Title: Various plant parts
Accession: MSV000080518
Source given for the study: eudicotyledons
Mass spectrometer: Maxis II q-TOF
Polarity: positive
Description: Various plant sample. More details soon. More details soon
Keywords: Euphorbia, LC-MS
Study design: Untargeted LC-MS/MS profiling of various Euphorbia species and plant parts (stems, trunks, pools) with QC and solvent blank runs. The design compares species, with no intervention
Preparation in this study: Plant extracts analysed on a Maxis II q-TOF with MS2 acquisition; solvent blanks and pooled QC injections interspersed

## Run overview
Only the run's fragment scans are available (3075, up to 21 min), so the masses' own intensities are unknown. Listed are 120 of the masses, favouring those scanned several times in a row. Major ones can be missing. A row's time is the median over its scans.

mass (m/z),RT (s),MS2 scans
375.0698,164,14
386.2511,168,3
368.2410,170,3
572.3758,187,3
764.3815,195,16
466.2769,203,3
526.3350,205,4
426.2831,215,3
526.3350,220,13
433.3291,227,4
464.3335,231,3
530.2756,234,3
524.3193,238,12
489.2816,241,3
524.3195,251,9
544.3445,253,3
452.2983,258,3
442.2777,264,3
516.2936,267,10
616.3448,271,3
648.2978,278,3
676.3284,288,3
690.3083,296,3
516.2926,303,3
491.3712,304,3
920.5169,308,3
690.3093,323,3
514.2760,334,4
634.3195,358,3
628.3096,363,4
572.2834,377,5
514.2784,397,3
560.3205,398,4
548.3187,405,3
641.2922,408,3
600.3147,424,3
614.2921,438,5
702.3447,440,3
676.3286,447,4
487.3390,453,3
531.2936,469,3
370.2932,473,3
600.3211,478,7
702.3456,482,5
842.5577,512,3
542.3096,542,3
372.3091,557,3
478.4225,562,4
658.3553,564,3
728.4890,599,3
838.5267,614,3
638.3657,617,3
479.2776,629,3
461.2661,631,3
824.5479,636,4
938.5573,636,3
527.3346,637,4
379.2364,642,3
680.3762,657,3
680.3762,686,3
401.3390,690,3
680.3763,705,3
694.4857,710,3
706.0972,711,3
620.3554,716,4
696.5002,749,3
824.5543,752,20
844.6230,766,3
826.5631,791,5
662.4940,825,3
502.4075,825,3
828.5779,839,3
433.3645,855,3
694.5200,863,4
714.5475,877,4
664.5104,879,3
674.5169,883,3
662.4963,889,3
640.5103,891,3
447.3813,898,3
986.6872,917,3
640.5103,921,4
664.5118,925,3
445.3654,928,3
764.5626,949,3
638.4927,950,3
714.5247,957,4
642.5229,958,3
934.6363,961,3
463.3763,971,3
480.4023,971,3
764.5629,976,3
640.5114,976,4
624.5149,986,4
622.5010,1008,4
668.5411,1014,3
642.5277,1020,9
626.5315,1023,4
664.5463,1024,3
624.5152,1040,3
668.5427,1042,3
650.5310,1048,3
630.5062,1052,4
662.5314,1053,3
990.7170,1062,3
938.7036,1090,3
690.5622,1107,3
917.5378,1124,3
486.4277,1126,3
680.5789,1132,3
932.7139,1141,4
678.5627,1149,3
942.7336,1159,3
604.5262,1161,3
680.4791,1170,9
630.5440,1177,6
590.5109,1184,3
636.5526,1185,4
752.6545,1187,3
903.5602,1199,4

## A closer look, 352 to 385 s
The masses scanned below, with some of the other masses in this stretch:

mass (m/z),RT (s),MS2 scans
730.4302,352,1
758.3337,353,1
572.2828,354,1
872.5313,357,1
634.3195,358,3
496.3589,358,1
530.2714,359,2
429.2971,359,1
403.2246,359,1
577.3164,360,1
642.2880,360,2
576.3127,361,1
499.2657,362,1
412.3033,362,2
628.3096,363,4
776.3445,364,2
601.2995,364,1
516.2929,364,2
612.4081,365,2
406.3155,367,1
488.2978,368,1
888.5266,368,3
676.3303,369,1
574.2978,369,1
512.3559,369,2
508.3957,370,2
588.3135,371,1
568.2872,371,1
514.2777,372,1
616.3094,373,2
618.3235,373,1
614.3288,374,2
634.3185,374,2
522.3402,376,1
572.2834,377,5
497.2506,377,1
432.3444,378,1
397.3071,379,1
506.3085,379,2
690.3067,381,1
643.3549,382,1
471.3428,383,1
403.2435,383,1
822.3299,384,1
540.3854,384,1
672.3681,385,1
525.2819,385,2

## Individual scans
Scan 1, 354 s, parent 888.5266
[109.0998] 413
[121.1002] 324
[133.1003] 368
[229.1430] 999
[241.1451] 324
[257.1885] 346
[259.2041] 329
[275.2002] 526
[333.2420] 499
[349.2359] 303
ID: No confident match or formula.

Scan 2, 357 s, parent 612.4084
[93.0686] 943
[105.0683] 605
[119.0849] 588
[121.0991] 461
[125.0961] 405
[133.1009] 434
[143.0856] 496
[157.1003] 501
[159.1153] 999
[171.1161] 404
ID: Tentative composition C33H58NO9+. A better scan would help confirm this.
Peak formulas, by exact mass:
  171.1161 C13H15+
  157.1003 C12H13+
  143.0856 C11H11+
  125.0961 C8H13O+
  119.0849 C9H11+
  93.0686 C7H9+

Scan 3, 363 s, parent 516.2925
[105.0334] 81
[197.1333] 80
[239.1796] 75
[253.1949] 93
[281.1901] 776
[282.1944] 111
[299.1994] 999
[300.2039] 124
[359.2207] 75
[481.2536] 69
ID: C29H42NO7+; most likely C29H38O7 as [M+NH4]+. No structure assigned.
Peak formulas, by exact mass:
  359.2207 C22H31O4+ (C7H11NO3 lost)
  299.1994 C20H27O2+
  281.1901 C20H25O+
  253.1949 C19H25+
  239.1796 C18H23+
  105.0334 C7H5O+

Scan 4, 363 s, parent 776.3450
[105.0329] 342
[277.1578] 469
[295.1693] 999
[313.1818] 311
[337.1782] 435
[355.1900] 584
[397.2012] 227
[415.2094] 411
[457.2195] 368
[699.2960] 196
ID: Ion formula C39H54NO15+; adduct and structure open.
Peak formulas, by exact mass:
  699.2960 C37H47O13+ (C2H7NO2 lost)
  457.2195 C26H33O7+
  415.2094 C24H31O6+
  397.2012 C24H29O5+
  355.1900 C22H27O4+
  337.1782 C22H25O3+
  313.1818 C23H23N+•
  295.1693 C20H23O2+
  277.1578 C20H21O+
  105.0329 C7H5O+

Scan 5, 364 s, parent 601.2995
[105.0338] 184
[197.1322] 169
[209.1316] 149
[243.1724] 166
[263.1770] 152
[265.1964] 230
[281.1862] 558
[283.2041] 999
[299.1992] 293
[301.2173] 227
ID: Tentative composition C30H49O10S+.
Peak formulas, by exact mass:
  301.2173 C17H33O2S+
  299.1992 C20H27O2+
  283.2041 C20H27O+
  265.1964 C17H29S+
  243.1724 C17H23O+
  209.1316 C16H17+
  197.1322 C15H17+
  105.0338 C7H5O+

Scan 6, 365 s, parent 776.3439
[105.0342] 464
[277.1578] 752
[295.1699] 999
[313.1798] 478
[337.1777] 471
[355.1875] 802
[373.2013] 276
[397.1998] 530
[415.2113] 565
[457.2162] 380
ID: Ion formula C39H54NO15+; adduct and structure open.
Peak formulas, by exact mass:
  415.2113 C24H31O6+
  397.1998 C24H29O5+
  373.2013 C22H29O5+
  355.1875 C22H27O4+
  337.1777 C22H25O3+
  313.1798 C20H25O3+
  295.1699 C20H23O2+
  277.1578 C20H21O+
  105.0342 C7H5O+

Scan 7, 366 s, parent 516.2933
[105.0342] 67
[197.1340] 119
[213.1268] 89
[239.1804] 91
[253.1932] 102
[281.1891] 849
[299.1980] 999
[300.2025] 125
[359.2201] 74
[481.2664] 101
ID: C29H42NO7+; most likely C29H38O7 as [M+NH4]+. No structure assigned. A better scan would help confirm this.
Peak formulas, by exact mass:
  359.2201 C22H31O4+ (C7H11NO3 lost)
  299.1980 C20H27O2+
  281.1891 C20H25O+
  253.1932 C19H25+
  213.1268 C15H17O+
  105.0342 C7H5O+

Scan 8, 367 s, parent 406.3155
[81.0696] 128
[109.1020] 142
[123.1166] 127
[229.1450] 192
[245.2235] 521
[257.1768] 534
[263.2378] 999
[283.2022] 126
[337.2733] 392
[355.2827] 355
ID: By mass alone: 123.1166 C9H15+, 81.0696 C6H9+.

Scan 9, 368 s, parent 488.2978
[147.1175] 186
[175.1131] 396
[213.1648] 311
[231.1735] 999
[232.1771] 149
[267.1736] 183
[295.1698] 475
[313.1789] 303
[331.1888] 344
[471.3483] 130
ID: C28H42NO6+; most likely C28H38O6 as [M+NH4]+. No structure assigned.
Peak formulas, by exact mass:
  331.1888 C20H27O4+ (C8H15NO2 lost)
  313.1789 C20H25O3+ (C8H17NO3 lost)
  295.1698 C20H23O2+ (C8H19NO4 lost)
  267.1736 C19H23O+
  231.1735 C16H23O+

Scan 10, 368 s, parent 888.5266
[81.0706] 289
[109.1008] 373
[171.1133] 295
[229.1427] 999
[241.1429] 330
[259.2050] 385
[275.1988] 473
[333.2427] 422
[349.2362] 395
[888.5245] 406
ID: By mass alone: 109.1008 C8H13+, 81.0706 C6H9+.

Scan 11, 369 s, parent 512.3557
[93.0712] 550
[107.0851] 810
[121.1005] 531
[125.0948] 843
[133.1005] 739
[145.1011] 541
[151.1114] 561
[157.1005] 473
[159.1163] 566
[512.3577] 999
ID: Tentative composition C28H50NO7+.
Structure candidates for C28H46O7 [M+NH4]+, most likely first:
  Pladienolide A, CCC(O)C(C)C1OC1CC(C)C=CC=C(C)C1OC(=O)CC(O)CCC(C)(O)C(O)C=CC1C (16%)
  none of these (84%)
Peak formulas, by exact mass:
  512.3577 precursor
  157.1005 C12H13+
  151.1114 C10H15O+
  125.0948 C8H13O+
  107.0851 C8H11+

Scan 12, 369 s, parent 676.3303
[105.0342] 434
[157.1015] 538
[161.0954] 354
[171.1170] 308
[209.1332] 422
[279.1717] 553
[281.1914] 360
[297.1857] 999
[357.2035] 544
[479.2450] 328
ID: Tentative composition C35H50NO12+.
Peak formulas, by exact mass:
  357.2035 C22H29O4+
  297.1857 C20H25O2+
  171.1170 C13H15+
  161.0954 C11H13O+
  157.1015 C12H13+
  105.0342 C7H5O+

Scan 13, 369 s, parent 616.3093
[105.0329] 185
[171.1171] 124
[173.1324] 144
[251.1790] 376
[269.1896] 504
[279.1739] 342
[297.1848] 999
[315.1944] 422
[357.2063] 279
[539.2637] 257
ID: C33H46NO10+; most likely C33H42O10 as [M+NH4]+. No structure assigned.
Peak formulas, by exact mass:
  539.2637 C31H39O8+ (C2H7NO2 lost)
  357.2063 C22H29O4+
  315.1944 C20H27O3+
  297.1848 C20H25O2+
  279.1739 C20H23O+
  269.1896 C19H25O+
  251.1790 C19H23+
  173.1324 C13H17+
  171.1171 C13H15+
  105.0329 C7H5O+

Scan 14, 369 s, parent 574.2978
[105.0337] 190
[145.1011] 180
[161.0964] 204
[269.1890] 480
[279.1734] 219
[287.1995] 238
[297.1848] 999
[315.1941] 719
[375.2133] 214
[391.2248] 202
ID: C31H44NO9+; most likely C31H40O9 as [M+NH4]+. No structure assigned.
Structure candidates for C31H40O9 [M+NH4]+, most likely first:
  CC(=O)OC1CC(O)C(C)=CC2C(OC(=O)c3ccccc3)C(C)CC2(OC(C)=O)C(=O)C(C)=CC(O)C1(C)C (23%)
  none of these (77%)
Peak formulas, by exact mass:
  391.2248 C26H31O3+ (C5H13NO6 lost)
  375.2133 C22H31O5+ (C9H13NO4 lost)
  315.1941 C20H27O3+
  297.1848 C20H25O2+
  287.1995 C19H27O2+
  279.1734 C20H23O+
  269.1890 C19H25O+
  161.0964 C11H13O+
  105.0337 C7H5O+

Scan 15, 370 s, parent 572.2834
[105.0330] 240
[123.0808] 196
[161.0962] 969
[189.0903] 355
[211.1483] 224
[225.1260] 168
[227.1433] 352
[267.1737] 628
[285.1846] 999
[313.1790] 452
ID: C31H42NO9+; most likely C31H38O9 as [M+NH4]+. No structure assigned.
Peak formulas, by exact mass:
  313.1790 C20H25O3+
  285.1846 C19H25O2+
  267.1737 C19H23O+
  227.1433 C16H19O+
  225.1260 C16H17O+
  211.1483 C16H19+
  189.0903 C12H13O2+
  161.0962 C11H13O+
  123.0808 C8H11O+
  105.0330 C7H5O+

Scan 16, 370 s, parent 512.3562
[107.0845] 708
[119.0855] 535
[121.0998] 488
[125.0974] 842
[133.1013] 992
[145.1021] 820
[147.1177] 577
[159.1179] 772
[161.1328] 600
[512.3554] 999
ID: By mass alone: 119.0855 C9H11+, 107.0845 C8H11+.

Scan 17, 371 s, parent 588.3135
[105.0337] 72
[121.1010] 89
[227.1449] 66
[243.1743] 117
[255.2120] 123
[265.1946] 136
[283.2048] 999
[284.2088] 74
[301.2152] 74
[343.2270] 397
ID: Tentative composition C32H46NO9+.
Peak formulas, by exact mass:
  343.2270 C22H31O3+
  301.2152 C20H29O2+
  283.2048 C20H27O+
  265.1946 C20H25+
  243.1743 C17H23O+
  105.0337 C7H5O+

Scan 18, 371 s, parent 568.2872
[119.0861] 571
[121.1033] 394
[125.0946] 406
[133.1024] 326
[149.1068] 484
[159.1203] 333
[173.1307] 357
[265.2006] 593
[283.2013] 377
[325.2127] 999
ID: By mass alone: 149.1068 C9H13N2+, 119.0861 C9H11+.

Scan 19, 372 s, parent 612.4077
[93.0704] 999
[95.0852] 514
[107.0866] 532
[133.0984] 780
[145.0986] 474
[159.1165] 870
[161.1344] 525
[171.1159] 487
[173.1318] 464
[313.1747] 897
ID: Tentative composition C33H58NO9+.

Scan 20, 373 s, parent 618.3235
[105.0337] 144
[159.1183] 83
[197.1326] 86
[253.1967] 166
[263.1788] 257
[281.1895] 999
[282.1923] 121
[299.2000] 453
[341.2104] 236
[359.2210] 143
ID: C33H48NO10+; most likely C33H44O10 as [M+NH4]+. No structure assigned.
Peak formulas, by exact mass:
  359.2210 C22H31O4+
  341.2104 C22H29O3+
  299.2000 C20H27O2+
  281.1895 C20H25O+
  263.1788 C20H23+
  197.1326 C15H17+
  105.0337 C7H5O+

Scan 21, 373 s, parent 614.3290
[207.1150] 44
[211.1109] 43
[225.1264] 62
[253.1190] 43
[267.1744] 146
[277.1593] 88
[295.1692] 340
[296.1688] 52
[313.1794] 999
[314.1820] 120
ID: C34H48NO9+; most likely C34H44O9 as [M+NH4]+. No structure assigned.
Peak formulas, by exact mass:
  313.1794 C20H25O3+
  296.1688 C12H26NO7+
  295.1692 C20H23O2+
  277.1593 C20H21O+
  267.1744 C19H23O+
  225.1264 C16H17O+
  211.1109 C15H15O+
  207.1150 C16H15+

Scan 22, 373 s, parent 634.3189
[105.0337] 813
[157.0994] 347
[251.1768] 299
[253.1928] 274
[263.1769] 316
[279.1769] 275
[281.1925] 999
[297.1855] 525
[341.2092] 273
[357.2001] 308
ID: Tentative composition C33H48NO11+. A better scan would help confirm this.

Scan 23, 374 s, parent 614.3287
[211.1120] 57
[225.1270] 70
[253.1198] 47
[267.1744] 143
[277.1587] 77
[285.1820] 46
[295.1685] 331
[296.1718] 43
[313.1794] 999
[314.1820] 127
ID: C34H48NO9+; most likely C34H44O9 as [M+NH4]+. No structure assigned.
Peak formulas, by exact mass:
  313.1794 C20H25O3+
  295.1685 C20H23O2+
  277.1587 C20H21O+
  267.1744 C19H23O+
  225.1270 C16H17O+
  211.1120 C15H15O+

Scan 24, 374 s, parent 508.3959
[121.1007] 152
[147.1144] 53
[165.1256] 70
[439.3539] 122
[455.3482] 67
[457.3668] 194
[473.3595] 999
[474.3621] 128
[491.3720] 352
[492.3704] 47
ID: Ion formula C30H54NO5+; adduct and structure open.
Peak formulas, by exact mass:
  491.3720 C30H51O5+ (NH3 lost)
  473.3595 C30H49O4+ (H2O + NH3 lost)
  455.3482 C30H47O3+ (2 H2O + NH3 lost)

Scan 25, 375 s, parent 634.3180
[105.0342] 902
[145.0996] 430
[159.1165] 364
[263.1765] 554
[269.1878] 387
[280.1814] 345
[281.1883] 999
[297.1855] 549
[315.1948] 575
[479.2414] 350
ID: Tentative composition C33H48NO11+.

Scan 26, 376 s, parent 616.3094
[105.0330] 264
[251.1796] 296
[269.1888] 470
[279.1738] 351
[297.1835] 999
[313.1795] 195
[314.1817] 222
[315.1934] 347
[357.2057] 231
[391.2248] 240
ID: Ion formula C33H46NO10+; adduct and structure open.
Peak formulas, by exact mass:
  391.2248 C26H31O3+
  357.2057 C22H29O4+
  315.1934 C20H27O3+
  314.1817 C12H28NO8+
  313.1795 C20H25O3+
  297.1835 C20H25O2+
  279.1738 C20H23O+
  269.1888 C19H25O+
  251.1796 C19H23+
  105.0330 C7H5O+

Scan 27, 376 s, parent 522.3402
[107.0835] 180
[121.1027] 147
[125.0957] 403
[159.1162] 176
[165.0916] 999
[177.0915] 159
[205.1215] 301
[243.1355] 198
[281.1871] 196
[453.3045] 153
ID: C29H48NO7+; most likely C29H44O7 as [M+NH4]+. No structure assigned.
Peak formulas, by exact mass:
  453.3045 C25H43NO6+•
  205.1215 C13H17O2+
  177.0915 C11H13O2+
  165.0916 C10H13O2+
  125.0957 C8H13O+

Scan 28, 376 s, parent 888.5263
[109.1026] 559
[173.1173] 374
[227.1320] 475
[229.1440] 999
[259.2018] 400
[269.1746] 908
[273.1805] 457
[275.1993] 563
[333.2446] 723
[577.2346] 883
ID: Tentative composition C45H78NO16+.
Peak formulas, by exact mass:
  577.2346 C25H39NO14+•
  333.2446 C24H31N+•
  275.1993 C18H27O2+
  269.1746 C15H25O4+
  229.1440 C12H21O4+
  173.1173 C9H17O3+

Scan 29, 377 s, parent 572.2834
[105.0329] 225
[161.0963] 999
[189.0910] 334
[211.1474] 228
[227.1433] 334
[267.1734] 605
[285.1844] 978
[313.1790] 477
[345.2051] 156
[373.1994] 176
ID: C31H42NO9+; most likely C31H38O9 as [M+NH4]+. No structure assigned.
Peak formulas, by exact mass:
  373.1994 C22H29O5+ (C9H13NO4 lost)
  345.2051 C21H29O4+
  313.1790 C20H25O3+
  285.1844 C19H25O2+
  267.1734 C19H23O+
  227.1433 C16H19O+
  211.1474 C16H19+
  189.0910 C12H13O2+
  161.0963 C11H13O+
  105.0329 C7H5O+

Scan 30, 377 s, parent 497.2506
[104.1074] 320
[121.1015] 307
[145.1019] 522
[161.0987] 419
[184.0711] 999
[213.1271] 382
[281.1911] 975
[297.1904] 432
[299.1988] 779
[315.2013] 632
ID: By mass alone: 104.1074 C5H14NO+.

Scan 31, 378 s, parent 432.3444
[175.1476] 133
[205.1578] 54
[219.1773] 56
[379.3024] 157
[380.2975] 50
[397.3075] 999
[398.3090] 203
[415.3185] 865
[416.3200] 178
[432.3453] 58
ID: C27H46NO3+; most likely C27H42O3 as [M+NH4]+. No structure assigned. Likely class: Steroids and steroid derivatives.
Peak formulas, by exact mass:
  432.3453 precursor
  415.3185 C27H43O3+ (NH3 lost)
  397.3075 C27H41O2+ (H2O + NH3 lost)
  205.1578 C14H21O+
  175.1476 C13H19+

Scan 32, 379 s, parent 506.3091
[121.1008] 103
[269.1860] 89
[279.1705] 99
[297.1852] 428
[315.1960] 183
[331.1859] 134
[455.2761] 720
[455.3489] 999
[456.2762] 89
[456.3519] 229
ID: Unassigned.

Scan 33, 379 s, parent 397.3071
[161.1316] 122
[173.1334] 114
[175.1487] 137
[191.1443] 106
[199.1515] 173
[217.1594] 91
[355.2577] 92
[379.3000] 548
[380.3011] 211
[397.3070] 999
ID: Appears at about the same time as scan 31, and the two masses fit one molecule, C27H42O3, as [M+NH4]+ there and [M+H-H2O]+ here. The ion is then C27H41O2+.

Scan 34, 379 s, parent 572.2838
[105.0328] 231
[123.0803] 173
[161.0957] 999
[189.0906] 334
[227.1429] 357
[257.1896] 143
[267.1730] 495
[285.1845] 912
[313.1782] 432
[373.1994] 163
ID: C31H42NO9+; most likely C31H38O9 as [M+NH4]+. No structure assigned.
Peak formulas, by exact mass:
  373.1994 C22H29O5+ (C9H13NO4 lost)
  313.1782 C20H25O3+
  285.1845 C19H25O2+
  267.1730 C19H23O+
  257.1896 C18H25O+
  227.1429 C16H19O+
  189.0906 C12H13O2+
  161.0957 C11H13O+
  123.0803 C8H11O+
  105.0328 C7H5O+

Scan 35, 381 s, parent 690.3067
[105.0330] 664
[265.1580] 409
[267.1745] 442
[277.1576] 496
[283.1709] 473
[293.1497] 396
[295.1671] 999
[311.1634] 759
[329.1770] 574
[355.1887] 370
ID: Ion formula C35H48NO13+; adduct and structure open.
Peak formulas, by exact mass:
  355.1887 C22H27O4+
  329.1770 C23H23NO+•
  311.1634 C20H23O3+
  295.1671 C20H23O2+
  277.1576 C20H21O+
  267.1745 C19H23O+
  265.1580 C19H21O+
  105.0330 C7H5O+

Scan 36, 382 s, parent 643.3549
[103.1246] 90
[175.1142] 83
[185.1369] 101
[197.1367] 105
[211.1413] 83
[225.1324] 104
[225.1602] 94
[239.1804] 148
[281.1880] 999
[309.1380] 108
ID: Tentative composition C35H51N2O9+.
Peak formulas, by exact mass:
  309.1380 C22H17N2+
  281.1880 C20H25O+
  225.1602 C12H21N2O2+
  225.1324 C9H21O6+

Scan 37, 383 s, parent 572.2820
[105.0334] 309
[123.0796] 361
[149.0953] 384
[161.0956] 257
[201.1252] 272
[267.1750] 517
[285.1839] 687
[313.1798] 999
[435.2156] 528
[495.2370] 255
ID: C31H42NO9+; most likely C31H38O9 as [M+NH4]+. No structure assigned. Likely class: Prenol lipids.
Peak formulas, by exact mass:
  495.2370 C29H35O7+ (C2H7NO2 lost)
  435.2156 C27H31O5+ (C4H11NO4 lost)
  313.1798 C20H25O3+
  285.1839 C19H25O2+
  267.1750 C19H23O+
  161.0956 C11H13O+
  149.0953 C10H13O+
  123.0796 C8H11O+
  105.0334 C7H5O+

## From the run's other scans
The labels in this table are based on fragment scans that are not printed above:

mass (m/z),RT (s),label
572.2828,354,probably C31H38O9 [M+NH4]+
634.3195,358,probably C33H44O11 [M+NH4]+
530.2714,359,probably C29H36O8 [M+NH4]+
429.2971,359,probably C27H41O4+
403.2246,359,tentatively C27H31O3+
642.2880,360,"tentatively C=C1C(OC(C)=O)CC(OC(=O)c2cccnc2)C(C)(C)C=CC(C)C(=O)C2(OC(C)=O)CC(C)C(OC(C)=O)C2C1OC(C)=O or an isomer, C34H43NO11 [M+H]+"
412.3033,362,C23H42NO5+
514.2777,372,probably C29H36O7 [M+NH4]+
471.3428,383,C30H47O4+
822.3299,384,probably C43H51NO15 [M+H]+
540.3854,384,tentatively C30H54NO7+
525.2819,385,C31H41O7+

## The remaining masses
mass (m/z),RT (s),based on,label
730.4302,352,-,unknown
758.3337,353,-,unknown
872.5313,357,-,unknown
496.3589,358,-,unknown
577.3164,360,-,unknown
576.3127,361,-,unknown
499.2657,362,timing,probably [M+H]+ of the molecule that gives 516.2929 (C29H38O7)
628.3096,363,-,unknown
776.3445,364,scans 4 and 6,C39H54NO15+
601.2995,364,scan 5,tentatively C30H49O10S+
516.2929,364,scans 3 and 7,probably C29H38O7 [M+NH4]+
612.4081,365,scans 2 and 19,tentatively C33H58NO9+
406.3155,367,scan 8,unknown
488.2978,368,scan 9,probably C28H38O6 [M+NH4]+
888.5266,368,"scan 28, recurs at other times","tentatively C45H78NO16+ (perhaps background, or a peak's tail)"
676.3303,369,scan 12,tentatively C35H50NO12+
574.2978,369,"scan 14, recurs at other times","probably C31H40O9 [M+NH4]+ (perhaps background, or a peak's tail)"
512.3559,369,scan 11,tentatively C28H50NO7+
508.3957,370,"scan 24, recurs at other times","C30H54NO5+ (perhaps background, or a peak's tail)"
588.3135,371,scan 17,tentatively C32H46NO9+
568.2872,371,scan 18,unknown
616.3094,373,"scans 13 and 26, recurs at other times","probably C33H42O10 [M+NH4]+ (perhaps background, or a peak's tail)"
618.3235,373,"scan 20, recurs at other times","probably C33H44O10 [M+NH4]+ (perhaps background, or a peak's tail)"
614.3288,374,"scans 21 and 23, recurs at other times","probably C34H44O9 [M+NH4]+ (perhaps background, or a peak's tail)"
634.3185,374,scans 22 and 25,tentatively C33H48NO11+
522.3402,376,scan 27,probably C29H44O7 [M+NH4]+
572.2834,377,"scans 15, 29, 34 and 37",probably C31H38O9 [M+NH4]+
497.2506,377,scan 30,unknown
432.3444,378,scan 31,probably C27H42O3 [M+NH4]+
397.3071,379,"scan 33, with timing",probably [M+H-H2O]+ of the molecule that gives 432.3444 (C27H42O3)
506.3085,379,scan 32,unknown
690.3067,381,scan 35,C35H48NO13+
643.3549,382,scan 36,tentatively C35H51N2O9+
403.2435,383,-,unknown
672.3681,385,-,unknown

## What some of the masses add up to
- At 364 s, 2 masses probably come from one molecule, C29H38O7: 516.2929 [M+NH4]+ and 499.2657 [M+H]+.
- At 378 s, 2 masses probably come from one molecule, C27H42O3: 432.3444 [M+NH4]+ and 397.3071 [M+H-H2O]+.